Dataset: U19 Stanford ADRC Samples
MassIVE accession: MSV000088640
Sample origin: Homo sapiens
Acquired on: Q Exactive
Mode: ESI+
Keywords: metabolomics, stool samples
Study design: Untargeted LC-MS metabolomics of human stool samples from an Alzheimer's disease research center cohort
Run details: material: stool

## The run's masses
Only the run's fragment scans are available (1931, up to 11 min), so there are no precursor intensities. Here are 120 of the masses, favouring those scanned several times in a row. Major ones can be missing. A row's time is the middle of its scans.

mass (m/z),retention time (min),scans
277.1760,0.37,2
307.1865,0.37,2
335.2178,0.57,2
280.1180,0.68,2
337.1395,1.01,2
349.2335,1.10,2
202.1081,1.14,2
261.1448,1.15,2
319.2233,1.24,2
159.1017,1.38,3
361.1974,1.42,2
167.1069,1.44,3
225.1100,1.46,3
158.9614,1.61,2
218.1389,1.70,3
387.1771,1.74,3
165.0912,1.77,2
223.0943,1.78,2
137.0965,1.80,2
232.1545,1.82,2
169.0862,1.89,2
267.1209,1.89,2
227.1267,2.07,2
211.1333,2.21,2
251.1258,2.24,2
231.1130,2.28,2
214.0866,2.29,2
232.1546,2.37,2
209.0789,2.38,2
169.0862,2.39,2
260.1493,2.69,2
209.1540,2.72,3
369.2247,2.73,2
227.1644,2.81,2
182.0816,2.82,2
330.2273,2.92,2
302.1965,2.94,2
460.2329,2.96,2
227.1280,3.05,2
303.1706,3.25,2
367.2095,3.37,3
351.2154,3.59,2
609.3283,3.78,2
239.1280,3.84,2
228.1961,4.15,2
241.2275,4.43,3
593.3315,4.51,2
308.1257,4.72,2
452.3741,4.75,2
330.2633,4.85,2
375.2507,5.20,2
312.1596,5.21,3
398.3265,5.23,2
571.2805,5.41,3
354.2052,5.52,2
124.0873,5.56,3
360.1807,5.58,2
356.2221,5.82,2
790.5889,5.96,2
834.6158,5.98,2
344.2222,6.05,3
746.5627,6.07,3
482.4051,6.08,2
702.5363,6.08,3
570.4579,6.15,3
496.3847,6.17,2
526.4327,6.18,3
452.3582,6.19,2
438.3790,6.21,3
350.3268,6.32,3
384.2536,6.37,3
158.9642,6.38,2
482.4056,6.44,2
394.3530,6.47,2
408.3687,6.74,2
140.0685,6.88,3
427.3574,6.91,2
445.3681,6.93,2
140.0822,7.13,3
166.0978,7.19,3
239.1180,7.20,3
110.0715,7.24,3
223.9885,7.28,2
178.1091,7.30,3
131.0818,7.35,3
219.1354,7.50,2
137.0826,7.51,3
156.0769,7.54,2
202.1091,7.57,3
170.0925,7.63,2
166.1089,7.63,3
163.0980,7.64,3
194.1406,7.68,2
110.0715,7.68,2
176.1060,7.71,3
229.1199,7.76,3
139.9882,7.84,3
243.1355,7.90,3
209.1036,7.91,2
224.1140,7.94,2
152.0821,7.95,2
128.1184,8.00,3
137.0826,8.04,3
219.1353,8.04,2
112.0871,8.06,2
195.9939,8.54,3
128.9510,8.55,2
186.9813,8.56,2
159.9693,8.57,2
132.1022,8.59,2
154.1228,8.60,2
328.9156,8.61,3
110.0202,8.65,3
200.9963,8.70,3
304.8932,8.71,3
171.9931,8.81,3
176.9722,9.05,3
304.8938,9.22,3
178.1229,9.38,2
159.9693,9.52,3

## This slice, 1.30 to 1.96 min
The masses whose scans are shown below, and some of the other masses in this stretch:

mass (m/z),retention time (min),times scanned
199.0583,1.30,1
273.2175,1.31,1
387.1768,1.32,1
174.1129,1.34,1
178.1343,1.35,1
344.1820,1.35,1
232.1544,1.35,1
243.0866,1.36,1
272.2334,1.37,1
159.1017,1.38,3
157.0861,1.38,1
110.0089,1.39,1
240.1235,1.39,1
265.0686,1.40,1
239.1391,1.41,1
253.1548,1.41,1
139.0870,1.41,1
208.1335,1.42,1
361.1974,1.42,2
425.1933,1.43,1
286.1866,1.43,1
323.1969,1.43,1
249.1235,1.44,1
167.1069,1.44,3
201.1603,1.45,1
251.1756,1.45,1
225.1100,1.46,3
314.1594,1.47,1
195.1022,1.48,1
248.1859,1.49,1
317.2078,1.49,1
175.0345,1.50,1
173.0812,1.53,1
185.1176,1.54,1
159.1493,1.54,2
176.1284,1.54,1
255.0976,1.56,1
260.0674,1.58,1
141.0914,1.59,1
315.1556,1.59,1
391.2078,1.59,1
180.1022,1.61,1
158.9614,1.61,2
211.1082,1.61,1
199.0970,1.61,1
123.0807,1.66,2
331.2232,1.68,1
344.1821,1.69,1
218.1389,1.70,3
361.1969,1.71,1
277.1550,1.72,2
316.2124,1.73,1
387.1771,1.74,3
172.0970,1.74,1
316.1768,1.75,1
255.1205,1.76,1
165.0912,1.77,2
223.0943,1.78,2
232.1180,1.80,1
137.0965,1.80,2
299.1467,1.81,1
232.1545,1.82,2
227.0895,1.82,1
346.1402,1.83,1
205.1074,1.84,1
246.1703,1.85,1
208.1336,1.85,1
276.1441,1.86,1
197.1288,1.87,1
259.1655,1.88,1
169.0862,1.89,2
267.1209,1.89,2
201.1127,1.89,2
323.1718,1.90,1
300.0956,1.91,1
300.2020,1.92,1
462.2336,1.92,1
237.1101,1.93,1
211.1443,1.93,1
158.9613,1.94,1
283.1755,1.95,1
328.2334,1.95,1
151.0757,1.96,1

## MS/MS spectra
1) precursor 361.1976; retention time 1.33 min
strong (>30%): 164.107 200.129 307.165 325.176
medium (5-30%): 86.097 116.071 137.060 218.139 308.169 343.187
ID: Ion C16H29N2O7+, likely [M+H]+ of C16H28N2O7; structure open. Estimated probability 0.76.
Peaks: 86.097 C5H12N+ | 116.071 C5H10NO2+ | 137.060 C8H9O2+ | 164.107 C10H14NO+ (C6H15NO6 lost) | 200.129 C10H18NO3+ (C6H11NO4 lost) | 218.139 C10H20NO4+ (C6H9NO3 lost) | 307.165 C16H23N2O4+ (3 H2O lost) | 325.176 C16H25N2O5+ (2 H2O lost) | 343.187 C16H27N2O6+ (H2O lost)

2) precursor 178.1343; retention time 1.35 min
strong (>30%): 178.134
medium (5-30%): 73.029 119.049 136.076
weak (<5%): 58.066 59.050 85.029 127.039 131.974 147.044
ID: Low-mass fragments fit 58.066 C3H8N+.

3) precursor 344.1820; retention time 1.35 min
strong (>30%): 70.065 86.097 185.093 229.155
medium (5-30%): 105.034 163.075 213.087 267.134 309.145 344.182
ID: [M+H]+ of C15H25N3O6; a weak lead is Asp-Pro-Ile, CCC(C)C(NC(=O)C1CCCN1C(=O)C(N)CC(=O)O)C(=O)O or something close to it. Estimated probability 0.52.
Chance of each structure for C15H25N3O6 [M+H]+: Asp-Pro-Ile, CCC(C)C(NC(=O)C1CCCN1C(=O)C(N)CC(=O)O)C(=O)O: 0.24 | Asp-Pro-Leu, CC(C)CC(NC(=O)C1CCCN1C(=O)C(N)CC(=O)O)C(=O)O: 0.16 | not listed: 0.60
Peaks: 70.065 C4H8N+ | 86.097 C5H12N+ | 105.034 C7H5O+ | 163.075 C10H11O2+ (C5H15N3O4 lost) | 185.093 C8H13N2O3+ (C7H13NO3 lost) | 213.087 C9H13N2O4+ (C6H13NO2 lost) | 229.155 C11H21N2O3+ (C4H5NO3 lost) | 267.134 C13H19N2O4+ (C2H7NO2 lost) | 309.145 C15H21N2O5+ (H2O + NH3 lost) | 344.182 C15H26N3O6+ precursor

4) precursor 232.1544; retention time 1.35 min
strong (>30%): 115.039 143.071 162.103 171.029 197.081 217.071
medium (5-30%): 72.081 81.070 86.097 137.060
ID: Best ion formula, uncertain: C11H22NO4+. Estimated probability 0.59.
Peaks: 81.070 C6H9+ (C5H13NO4 lost) | 115.039 C5H7O3+ (C6H15NO lost) | 137.060 C8H9O2+ | 143.071 C7H11O3+ (C4H11NO lost)

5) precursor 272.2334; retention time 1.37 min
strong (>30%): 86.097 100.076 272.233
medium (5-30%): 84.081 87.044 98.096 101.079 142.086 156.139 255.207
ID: Ion C14H30N3O2+, likely [M+H]+ of C14H29N3O2; structure open. Estimated probability 0.85.
Peaks: 84.081 C5H10N+ (C9H20N2O2 lost) | 86.097 C5H12N+ (C9H18N2O2 lost) | 87.044 C4H7O2+ (C10H23N3 lost) | 98.096 C6H12N+ (C8H18N2O2 lost) | 100.076 C5H10NO+ (C9H20N2O lost) | 142.086 C7H12NO2+ (C7H18N2 lost) | 156.139 C9H18NO+ (C5H12N2O lost) | 255.207 C14H27N2O2+ (NH3 lost) | 272.233 C14H30N3O2+ precursor

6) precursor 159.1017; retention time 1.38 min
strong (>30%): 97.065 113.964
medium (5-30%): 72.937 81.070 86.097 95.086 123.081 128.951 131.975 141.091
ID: Losses from the precursor: H2O to 141.091, 2 H2O to 123.081, CH2O2 + H2O to 95.086. Low-mass fragments fit 141.091 C8H13O2+, 97.065 C6H9O+, 95.086 C7H11+, 86.097 C5H12N+, 81.070 C6H9+. Commonly read as 86.097 (leucine or isoleucine immonium), though other structures fit.

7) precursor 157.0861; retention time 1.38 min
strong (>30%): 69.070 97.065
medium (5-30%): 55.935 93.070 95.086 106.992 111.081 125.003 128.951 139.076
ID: Ion C8H13O3+, likely [M+H]+ of C8H12O3; structure open. Estimated probability 0.75.
Peaks: 69.070 C5H9+ (C3H4O3 lost) | 93.070 C7H9+ (CH2O2 + H2O lost) | 95.086 C7H11+ (CH2O3 lost) | 97.065 C6H9O+ (C2H4O2 lost) | 111.081 C7H11O+ (CH2O2 lost) | 139.076 C8H11O2+ (H2O lost)

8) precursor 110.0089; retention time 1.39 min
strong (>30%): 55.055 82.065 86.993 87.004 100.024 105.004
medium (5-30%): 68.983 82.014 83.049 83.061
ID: Probably not a sample metabolite as such: magnesium adduct ion, MgC3H4NO2+. Estimated probability 0.79.

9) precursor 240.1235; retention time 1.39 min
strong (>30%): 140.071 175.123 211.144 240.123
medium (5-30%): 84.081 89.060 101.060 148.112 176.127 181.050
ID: The ion is C12H18NO4+. This scan alone may not settle the call. Estimated probability 0.95.
Peaks: 84.081 C5H10N+ (C7H8O4 lost) | 89.060 C4H9O2+ (C8H9NO2 lost) | 101.060 C5H9O2+ (C7H9NO2 lost) | 140.071 C7H10NO2+ (C5H8O2 lost) | 148.112 C10H14N+ (C2H4O4 lost) | 181.050 C9H9O4+ (C3H9N lost) | 240.123 C12H18NO4+ precursor

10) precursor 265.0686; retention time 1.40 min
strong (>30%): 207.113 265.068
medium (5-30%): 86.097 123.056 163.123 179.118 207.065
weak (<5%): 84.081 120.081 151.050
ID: Low-mass fragments fit 123.056 C6H7N2O+, 86.097 C5H12N+, 84.081 C5H10N+. Commonly read as 86.097 (leucine or isoleucine immonium), though other structures fit.

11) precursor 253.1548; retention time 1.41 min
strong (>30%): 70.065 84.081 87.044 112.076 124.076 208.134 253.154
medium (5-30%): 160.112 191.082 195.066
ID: Best ion formula, uncertain: C13H21N2O3+. Estimated probability 0.57.
Peaks: 70.065 C4H8N+ (C9H13NO3 lost) | 84.081 C5H10N+ (C8H11NO3 lost) | 87.044 C4H7O2+ (C9H14N2O lost) | 112.076 C6H10NO+ (C7H11NO2 lost) | 124.076 C7H10NO+ (C6H11NO2 lost) | 160.112 C11H14N+ (C2H7NO3 lost) | 191.082 C10H11N2O2+ | 208.134 C12H18NO2+ (CH3NO lost) | 253.154 C13H21N2O3+ precursor

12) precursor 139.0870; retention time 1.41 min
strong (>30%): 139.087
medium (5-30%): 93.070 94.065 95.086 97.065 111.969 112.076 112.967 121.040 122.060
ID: Best ion formula, uncertain: C7H11N2O+.

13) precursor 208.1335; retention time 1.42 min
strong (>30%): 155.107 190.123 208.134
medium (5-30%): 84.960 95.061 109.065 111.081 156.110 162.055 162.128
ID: Best ion formula, uncertain: C12H18NO2+. Estimated probability 0.82.
Peaks: 109.065 C7H9O+ (C5H9NO lost) | 111.081 C7H11O+ (C5H7NO lost) | 155.107 C9H15O2+ (C3H3N lost) | 162.128 C11H16N+ (CH2O2 lost) | 190.123 C12H16NO+ (H2O lost) | 208.134 C12H18NO2+ precursor

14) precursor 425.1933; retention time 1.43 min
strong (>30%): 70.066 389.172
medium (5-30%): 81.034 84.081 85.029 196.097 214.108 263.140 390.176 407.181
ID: Formula candidates: C20H29N2O8+, score 0.14. Losses from the precursor: 2 H2O to 389.172, C6H10O5 to 263.140. Low-mass fragments fit 85.029 C4H5O2+, 84.081 C5H10N+, 81.034 C5H5O+, 70.066 C4H8N+. Commonly read as 70.066 (proline immonium), though other structures fit.

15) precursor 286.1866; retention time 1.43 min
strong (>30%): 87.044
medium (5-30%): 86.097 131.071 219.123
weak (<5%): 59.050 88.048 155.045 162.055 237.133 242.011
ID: Best ion formula, uncertain: C11H28NO7+. Estimated probability 0.71.
Chance of each structure for C11H24O7 [M+NH4]+: COC(O)COCCOCCOCCOCCO: 0.15 | not listed: 0.85
Peaks: 87.044 C4H7O2+ | 131.071 C6H11O3+ | 219.123 C10H19O5+

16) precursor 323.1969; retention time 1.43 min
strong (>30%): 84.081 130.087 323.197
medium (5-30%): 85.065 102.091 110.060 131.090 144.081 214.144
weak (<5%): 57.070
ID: Best ion formula, uncertain: C17H27N2O4+. Estimated probability 0.73.
Peaks: 57.070 C4H9+ | 84.081 C5H10N+ | 85.065 C5H9O+ | 102.091 C5H12NO+ | 110.060 C6H8NO+ | 130.087 C6H12NO2+ (C11H15NO2 lost) | 144.081 C10H10N+ (C7H17NO4 lost) | 214.144 C11H20NO3+ (C6H7NO lost) | 323.197 C17H27N2O4+ precursor

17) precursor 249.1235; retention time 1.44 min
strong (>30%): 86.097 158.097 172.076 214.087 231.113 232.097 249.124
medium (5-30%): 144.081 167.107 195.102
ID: The ion is C13H17N2O3+. Estimated probability 0.99.
Peaks: 86.097 C5H12N+ (C8H5NO3 lost) | 144.081 C10H10N+ (C3H7NO3 lost) | 158.097 C11H12N+ (C2H5NO3 lost) | 167.107 C10H15O2+ (C3H2N2O lost) | 172.076 C11H10NO+ (C2H7NO2 lost) | 195.102 C11H15O3+ (C2H2N2 lost) | 214.087 C13H12NO2+ (H2O + NH3 lost) | 231.113 C13H15N2O2+ (H2O lost) | 232.097 C13H14NO3+ (NH3 lost) | 249.124 C13H17N2O3+ precursor

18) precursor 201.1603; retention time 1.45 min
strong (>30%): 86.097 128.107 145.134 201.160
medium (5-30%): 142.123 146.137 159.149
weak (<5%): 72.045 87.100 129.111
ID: Level 2: C10H20N2O2 | [M+H]+ | O=C(CC)NCCCCCNC(C)=O.
Peaks: 72.045 C3H6NO+ (C7H15NO lost) | 86.097 C5H12N+ (C5H9NO2 lost) | 128.107 C7H14NO+ (C3H7NO lost) | 142.123 C8H16NO+ (C2H5NO lost) | 145.134 C7H17N2O+ (C3H4O lost) | 159.149 C8H19N2O+ (C2H2O lost) | 201.160 C10H21N2O2+ precursor

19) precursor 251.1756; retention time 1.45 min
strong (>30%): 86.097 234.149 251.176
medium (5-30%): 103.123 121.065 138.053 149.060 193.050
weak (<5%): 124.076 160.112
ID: Ion C14H23N2O2+, likely [M+H]+ of C14H22N2O2; structure open. Estimated probability 0.92.
Chance of each structure for C14H22N2O2 [M+H]+: NCCCCCNC(=O)CCc1ccccc1O (in silico): 0.14 | NCCCCCNC(=O)CCc1ccc(O)cc1 (in silico): 0.07 | not listed: 0.79
Peaks: 86.097 C5H12N+ (C9H11NO2 lost) | 103.123 C5H15N2+ (C9H8O2 lost) | 121.065 C8H9O+ (C6H14N2O lost) | 124.076 C7H10NO+ (C7H13NO lost) | 149.060 C9H9O2+ (C5H14N2 lost) | 160.112 C11H14N+ (C3H9NO2 lost) | 234.149 C14H20NO2+ (NH3 lost) | 251.176 C14H23N2O2+ precursor

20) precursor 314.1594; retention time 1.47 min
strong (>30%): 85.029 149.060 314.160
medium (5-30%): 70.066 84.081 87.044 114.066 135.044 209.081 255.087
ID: Tentatively the lipid CAR 8:3;O2 (C15H23NO6, [M+H]+). Estimated probability 0.58.
Peaks: 70.066 C4H8N+ | 84.081 C5H10N+ | 85.029 C4H5O2+ | 87.044 C4H7O2+ | 135.044 C8H7O2+ (C7H17NO4 lost) | 149.060 C9H9O2+ (C6H15NO4 lost) | 209.081 C11H13O4+ (C4H11NO2 lost) | 255.087 C12H15O6+ (C3H9N lost) | 314.160 C15H24NO6+ precursor

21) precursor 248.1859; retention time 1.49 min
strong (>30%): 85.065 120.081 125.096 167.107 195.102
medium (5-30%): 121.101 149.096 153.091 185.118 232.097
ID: The ion is C12H26NO4+. Estimated probability 0.93.
Peaks: 85.065 C5H9O+ (C7H17NO3 lost) | 121.101 C9H13+ | 125.096 C8H13O+ | 149.096 C10H13O+ | 153.091 C9H13O2+ | 167.107 C10H15O2+ | 185.118 C10H17O3+

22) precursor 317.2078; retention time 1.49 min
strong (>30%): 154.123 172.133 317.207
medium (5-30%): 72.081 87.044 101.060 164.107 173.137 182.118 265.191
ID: Ion C15H29N2O5+, likely [M+H]+ of C15H28N2O5; structure open. Estimated probability 0.95. Likely class: Carboxylic acids and derivatives.
Chance of each structure for C15H28N2O5 [M+H]+: CCC(O)CC(=O)NC(C(=O)NC(C(=O)O)C(C)C)C(C)C (in silico): 0.12 | not listed: 0.88
Peaks: 72.081 C4H10N+ | 87.044 C4H7O2+ | 101.060 C5H9O2+ | 154.123 C9H16NO+ (C6H13NO4 lost) | 164.107 C10H14NO+ | 172.133 C9H18NO2+ (C6H11NO3 lost) | 182.118 C10H16NO2+ (C5H13NO3 lost) | 317.207 C15H29N2O5+ precursor

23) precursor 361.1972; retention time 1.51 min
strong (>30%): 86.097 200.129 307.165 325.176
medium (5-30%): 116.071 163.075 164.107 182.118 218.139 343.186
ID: Ion C16H29N2O7+, likely [M+H]+ of C16H28N2O7; structure open. Estimated probability 0.75. Likely class: Carboxylic acids and derivatives.
Peaks: 86.097 C5H12N+ | 116.071 C5H10NO2+ | 163.075 C10H11O2+ | 164.107 C10H14NO+ (C6H15NO6 lost) | 182.118 C10H16NO2+ (C6H13NO5 lost) | 200.129 C10H18NO3+ (C6H11NO4 lost) | 218.139 C10H20NO4+ (C6H9NO3 lost) | 307.165 C16H23N2O4+ (3 H2O lost) | 325.176 C16H25N2O5+ (2 H2O lost) | 343.186 C16H27N2O6+ (H2O lost)

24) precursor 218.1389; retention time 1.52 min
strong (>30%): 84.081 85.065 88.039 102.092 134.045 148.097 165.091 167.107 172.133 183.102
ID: The ion is C10H20NO4+. Estimated probability 1.00. Likely class: Carboxylic acids and derivatives.
Peaks: 84.081 C5H10N+ (C5H10O4 lost) | 85.065 C5H9O+ (C5H11NO3 lost) | 88.039 C3H6NO2+ (C7H14O2 lost) | 102.092 C5H12NO+ (C5H8O3 lost) | 134.045 C4H8NO4+ (C6H12 lost) | 148.097 C6H14NO3+ (C4H6O lost) | 165.091 C10H13O2+ (2 H2O + NH3 lost) | 172.133 C9H18NO2+ (CH2O2 lost) | 183.102 C10H15O3+ (H2O + NH3 lost)

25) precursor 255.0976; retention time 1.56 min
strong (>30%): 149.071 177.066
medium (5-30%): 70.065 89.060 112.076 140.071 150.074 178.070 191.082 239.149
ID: The ion is C11H15N2O5+. Estimated probability 0.99.
Peaks: 70.065 C4H8N+ (C7H7NO5 lost) | 89.060 C4H9O2+ (C7H6N2O3 lost) | 112.076 C6H10NO+ (C5H5NO4 lost) | 140.071 C7H10NO2+ (C4H5NO3 lost) | 149.071 C8H9N2O+ (C3H6O4 lost) | 177.066 C9H9N2O2+ (C2H6O3 lost) | 191.082 C10H11N2O2+ (CH2O2 + H2O lost)

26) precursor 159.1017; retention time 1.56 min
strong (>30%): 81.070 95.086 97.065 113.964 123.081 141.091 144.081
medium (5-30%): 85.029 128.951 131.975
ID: The ion is C8H15O3+. Estimated probability 0.99.
Peaks: 81.070 C6H9+ (C2H6O3 lost) | 85.029 C4H5O2+ (C4H10O lost) | 95.086 C7H11+ (CH2O2 + H2O lost) | 97.065 C6H9O+ (C2H6O2 lost) | 123.081 C8H11O+ (2 H2O lost) | 141.091 C8H13O2+ (H2O lost)

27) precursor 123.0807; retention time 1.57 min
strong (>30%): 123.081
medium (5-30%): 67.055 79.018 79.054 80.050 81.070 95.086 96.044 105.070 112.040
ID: The ion is C8H11O+. Estimated probability 0.99.
Peaks: 67.055 C5H7+ (C3H4O lost) | 79.018 C5H3O+ (C3H8 lost) | 79.054 C6H7+ (C2H4O lost) | 81.070 C6H9+ (C2H2O lost) | 95.086 C7H11+ (CO lost) | 105.070 C8H9+ (H2O lost) | 123.081 C8H11O+ precursor

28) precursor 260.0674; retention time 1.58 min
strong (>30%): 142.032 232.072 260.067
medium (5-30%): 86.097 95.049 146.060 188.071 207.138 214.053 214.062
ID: Best ion formula, uncertain: C12H10N3O4+. This scan alone may not settle the call. Estimated probability 0.69.
Peaks: 95.049 C6H7O+ (C6H3N3O3 lost) | 146.060 C9H8NO+ (C3H2N2O3 lost) | 188.071 C11H10NO2+ (CN2O2 lost) | 214.062 C11H8N3O2+ (CH2O2 lost) | 232.072 C11H10N3O3+ (CO lost) | 260.067 C12H10N3O4+ precursor

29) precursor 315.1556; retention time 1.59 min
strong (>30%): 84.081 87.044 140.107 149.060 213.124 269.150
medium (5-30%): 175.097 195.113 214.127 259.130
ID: Ion C14H23N2O6+, likely [M+H]+ of C14H22N2O6; structure open. Estimated probability 0.74.
Peaks: 84.081 C5H10N+ | 87.044 C4H7O2+ | 140.107 C8H14NO+ (C6H9NO5 lost) | 149.060 C9H9O2+ (C5H14N2O4 lost) | 175.097 C8H15O4+ (C6H8N2O2 lost) | 195.113 C10H15N2O2+ (C4H8O4 lost) | 213.124 C10H17N2O3+ (C4H6O3 lost) | 259.130 C11H19N2O5+ (C3H4O lost) | 269.150 C13H21N2O4+ (CH2O2 lost)

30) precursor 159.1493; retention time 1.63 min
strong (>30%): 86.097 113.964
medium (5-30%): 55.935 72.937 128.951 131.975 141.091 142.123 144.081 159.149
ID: [M+H]+ of C8H18N2O, probably C3:0 Cadaverine, CCC(=O)NCCCCCN. Some main peaks are unassigned, so the spectrum may be mixed.

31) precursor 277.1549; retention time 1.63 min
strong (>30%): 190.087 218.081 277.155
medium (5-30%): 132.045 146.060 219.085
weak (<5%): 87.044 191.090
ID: Ion C15H21N2O3+, likely [M]+ of C15H21N2O3; structure open. Estimated probability 0.70.
Chance of each structure for C15H21N2O3 [M]+: C[N+](C)(C)CCOC(=O)CC1C(=O)Nc2ccccc21 (in silico): 0.13 | not listed: 0.87
Peaks: 132.045 C8H6NO+ (C7H15NO2 lost) | 146.060 C9H8NO+ (C6H13NO2 lost) | 190.087 C11H12NO2+ (C4H9NO lost) | 218.081 C12H12NO3+ (C3H9N lost) | 277.155 C15H21N2O3+ precursor

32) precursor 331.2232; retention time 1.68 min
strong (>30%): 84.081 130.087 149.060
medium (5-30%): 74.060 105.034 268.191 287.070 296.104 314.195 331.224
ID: Formula C16H30N2O5 ([M+H]+), rings plus double bonds: 3. No structure assigned.
Peaks: 74.060 C3H8NO+ | 84.081 C5H10N+ | 105.034 C7H5O+ | 130.087 C6H12NO2+ | 149.060 C9H9O2+ | 268.191 C15H26NO3+ (CH5NO2 lost) | 331.224 C16H31N2O5+ precursor

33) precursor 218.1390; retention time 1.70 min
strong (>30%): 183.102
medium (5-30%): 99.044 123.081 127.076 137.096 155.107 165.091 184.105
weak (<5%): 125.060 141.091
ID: The ion is C10H20NO4+. Estimated probability 1.00.
Peaks: 99.044 C5H7O2+ (C5H13NO2 lost) | 123.081 C8H11O+ | 127.076 C7H11O2+ (C3H9NO2 lost) | 137.096 C9H13O+ | 141.091 C8H13O2+ (C2H7NO2 lost) | 155.107 C9H15O2+ (CH5NO2 lost) | 165.091 C10H13O2+ (2 H2O + NH3 lost) | 183.102 C10H15O3+ (H2O + NH3 lost)

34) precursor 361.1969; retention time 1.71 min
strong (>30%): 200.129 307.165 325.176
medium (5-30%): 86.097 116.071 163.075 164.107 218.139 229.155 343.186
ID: Ion C16H29N2O7+, likely [M+H]+ of C16H28N2O7; structure open. Estimated probability 0.76. Likely class: Carboxylic acids and derivatives.
Peaks: 86.097 C5H12N+ | 116.071 C5H10NO2+ | 163.075 C10H11O2+ | 164.107 C10H14NO+ (C6H15NO6 lost) | 200.129 C10H18NO3+ (C6H11NO4 lost) | 218.139 C10H20NO4+ (C6H9NO3 lost) | 229.155 C11H21N2O3+ (C5H8O4 lost) | 307.165 C16H23N2O4+ (3 H2O lost) | 325.176 C16H25N2O5+ (2 H2O lost) | 343.186 C16H27N2O6+ (H2O lost)

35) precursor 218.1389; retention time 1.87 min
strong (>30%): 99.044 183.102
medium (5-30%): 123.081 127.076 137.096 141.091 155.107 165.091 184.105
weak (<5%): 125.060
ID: Ion C10H20NO4+, likely [M+NH4]+ of C10H16O4; structure open. Estimated probability 0.99.
Chance of each structure for C10H16O4 [M+NH4]+: 6,9-dioxo-decanoic acid, CC(=O)CCC(=O)CCCCC(=O)O: 0.18 | not listed: 0.82
Peaks: 99.044 C5H7O2+ (C5H13NO2 lost) | 123.081 C8H11O+ | 125.060 C7H9O2+ | 127.076 C7H11O2+ (C3H9NO2 lost) | 137.096 C9H13O+ | 141.091 C8H13O2+ (C2H7NO2 lost) | 155.107 C9H15O2+ (CH5NO2 lost) | 165.091 C10H13O2+ (2 H2O + NH3 lost) | 183.102 C10H15O3+ (H2O + NH3 lost)

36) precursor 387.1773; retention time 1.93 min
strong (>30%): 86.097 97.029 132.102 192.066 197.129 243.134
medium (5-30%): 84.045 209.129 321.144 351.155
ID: Best ion formula, uncertain: C17H27N2O8+. Estimated probability 0.64.
Peaks: 84.045 C4H6NO+ | 86.097 C5H12N+ | 97.029 C5H5O2+ | 132.102 C6H14NO2+ | 192.066 C10H10NO3+ (C7H17NO5 lost) | 197.129 C10H17N2O2+ (C7H10O6 lost) | 209.129 C11H17N2O2+ (C6H10O6 lost) | 243.134 C11H19N2O4+ (C6H8O4 lost) | 321.144 C16H21N2O5+ | 351.155 C17H23N2O6+ (2 H2O lost)

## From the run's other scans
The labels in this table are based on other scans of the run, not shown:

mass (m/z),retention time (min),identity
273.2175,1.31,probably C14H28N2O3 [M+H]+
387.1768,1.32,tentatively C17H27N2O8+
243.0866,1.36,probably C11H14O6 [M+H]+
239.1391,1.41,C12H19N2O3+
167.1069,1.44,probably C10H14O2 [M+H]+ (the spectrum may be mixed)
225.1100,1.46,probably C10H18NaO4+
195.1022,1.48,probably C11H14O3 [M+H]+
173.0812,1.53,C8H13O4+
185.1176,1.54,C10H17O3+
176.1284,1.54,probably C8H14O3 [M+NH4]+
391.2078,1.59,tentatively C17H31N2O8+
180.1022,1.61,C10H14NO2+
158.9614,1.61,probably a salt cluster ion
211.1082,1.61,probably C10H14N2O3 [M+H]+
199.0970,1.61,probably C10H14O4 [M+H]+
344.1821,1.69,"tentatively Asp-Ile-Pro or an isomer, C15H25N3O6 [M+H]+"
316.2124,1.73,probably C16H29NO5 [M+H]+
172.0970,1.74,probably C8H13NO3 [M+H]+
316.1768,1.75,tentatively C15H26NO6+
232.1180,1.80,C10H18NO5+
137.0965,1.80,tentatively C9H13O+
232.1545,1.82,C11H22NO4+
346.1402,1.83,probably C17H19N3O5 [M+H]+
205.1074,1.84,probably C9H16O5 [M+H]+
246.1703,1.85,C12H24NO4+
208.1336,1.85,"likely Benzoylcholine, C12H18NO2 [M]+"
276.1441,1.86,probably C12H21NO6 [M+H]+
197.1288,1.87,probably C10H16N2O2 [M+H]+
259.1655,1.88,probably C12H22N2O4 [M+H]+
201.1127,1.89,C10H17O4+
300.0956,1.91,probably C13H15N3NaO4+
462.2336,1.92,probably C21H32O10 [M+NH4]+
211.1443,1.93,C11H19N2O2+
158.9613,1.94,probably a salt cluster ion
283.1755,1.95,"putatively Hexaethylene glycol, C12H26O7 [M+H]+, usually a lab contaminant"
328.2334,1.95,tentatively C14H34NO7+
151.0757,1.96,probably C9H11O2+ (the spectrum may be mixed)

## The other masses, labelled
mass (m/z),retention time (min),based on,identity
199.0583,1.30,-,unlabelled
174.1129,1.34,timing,probably [M+NH4]+ of the molecule that gives 157.0861 (C8H12O3)
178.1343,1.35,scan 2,unlabelled
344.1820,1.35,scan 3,"tentatively Asp-Pro-Ile or an isomer, C15H25N3O6 [M+H]+"
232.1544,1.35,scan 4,tentatively C11H22NO4+
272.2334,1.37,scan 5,probably C14H29N3O2 [M+H]+
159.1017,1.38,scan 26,C8H15O3+
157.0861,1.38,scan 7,probably C8H12O3 [M+H]+
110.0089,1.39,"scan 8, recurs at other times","probably a magnesium adduct ion (perhaps background, or a peak's tail)"
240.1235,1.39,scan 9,probably C12H18NO4+
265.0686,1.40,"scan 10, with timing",probably [M+Na]+ of the molecule that gives 243.0866 (C11H14O6)
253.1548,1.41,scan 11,tentatively C13H21N2O3+
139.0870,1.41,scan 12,tentatively C7H11N2O+
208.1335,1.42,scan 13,tentatively C12H18NO2+
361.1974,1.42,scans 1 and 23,probably C16H28N2O7 [M+H]+
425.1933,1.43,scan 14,unlabelled
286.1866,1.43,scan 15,tentatively C11H28NO7+
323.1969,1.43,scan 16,tentatively C17H27N2O4+
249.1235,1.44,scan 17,C13H17N2O3+
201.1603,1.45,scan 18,"putatively CCC(=O)NCCCCCNC(C)=O, C10H20N2O2 [M+H]+"
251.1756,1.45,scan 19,probably C14H22N2O2 [M+H]+
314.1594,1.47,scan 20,"tentatively CAR 8:3;O2, C15H23NO6 [M+H]+"
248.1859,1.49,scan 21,C12H26NO4+
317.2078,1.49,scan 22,probably C15H28N2O5 [M+H]+
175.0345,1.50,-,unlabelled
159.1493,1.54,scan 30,"likely C3:0 Cadaverine, C8H18N2O [M+H]+ (the spectrum may be mixed)"
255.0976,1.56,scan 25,C11H15N2O5+
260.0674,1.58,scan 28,tentatively C12H10N3O4+
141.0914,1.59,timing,probably [M+H-H2O]+ of the molecule that gives 176.1284 (C8H14O3)
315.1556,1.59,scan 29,probably C14H22N2O6 [M+H]+
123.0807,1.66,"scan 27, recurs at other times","C8H11O+ (perhaps background, or a peak's tail)"
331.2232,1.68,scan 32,probably C16H30N2O5 [M+H]+
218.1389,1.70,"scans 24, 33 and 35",probably C10H16O4 [M+NH4]+
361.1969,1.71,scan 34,probably C16H28N2O7 [M+H]+
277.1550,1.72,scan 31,probably C15H21N2O3 [M]+
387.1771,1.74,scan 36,tentatively C17H27N2O8+
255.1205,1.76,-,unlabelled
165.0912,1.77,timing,probably [M+H-2H2O]+ of the molecule that gives 218.1389 (C10H16O4)
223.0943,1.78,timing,probably [M+Na]+ of the molecule that gives 218.1389 (C10H16O4)
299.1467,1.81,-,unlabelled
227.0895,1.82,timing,probably [M+Na]+ of the molecule that gives 205.1074 (C9H16O5)
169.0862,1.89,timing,probably [M+H-2H2O]+ of the molecule that gives 205.1074 (C9H16O5)
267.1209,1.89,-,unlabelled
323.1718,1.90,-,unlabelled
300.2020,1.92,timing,"probably [M+NH4]+ of the molecule that gives 283.1755 (putatively Hexaethylene glycol), usually a lab contaminant"
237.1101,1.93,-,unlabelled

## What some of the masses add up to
- At 1.36 min, 2 masses probably come from one molecule, C11H14O6: 243.0866 [M+H]+ and 265.0686 [M+Na]+.
- At 1.38 min, 2 masses probably come from one molecule, C8H12O3: 157.0861 [M+H]+ and 174.1129 [M+NH4]+.
- At 1.54 min, 2 masses probably come from one molecule, C8H14O3: 176.1284 [M+NH4]+ and 141.0914 [M+H-H2O]+.
- At 1.70 min, 3 masses probably come from one molecule, C10H16O4: 218.1389 [M+NH4]+, 223.0943 [M+Na]+ and 165.0912 [M+H-2H2O]+.
- At 1.84 min, 3 masses probably come from one molecule, C9H16O5: 205.1074 [M+H]+, 227.0895 [M+Na]+ and 169.0862 [M+H-2H2O]+.
- At 1.95 min, 2 masses probably come from one molecule, putatively Hexaethylene glycol (C12H26O7), usually a lab contaminant: 283.1755 [M+H]+ and 300.2020 [M+NH4]+.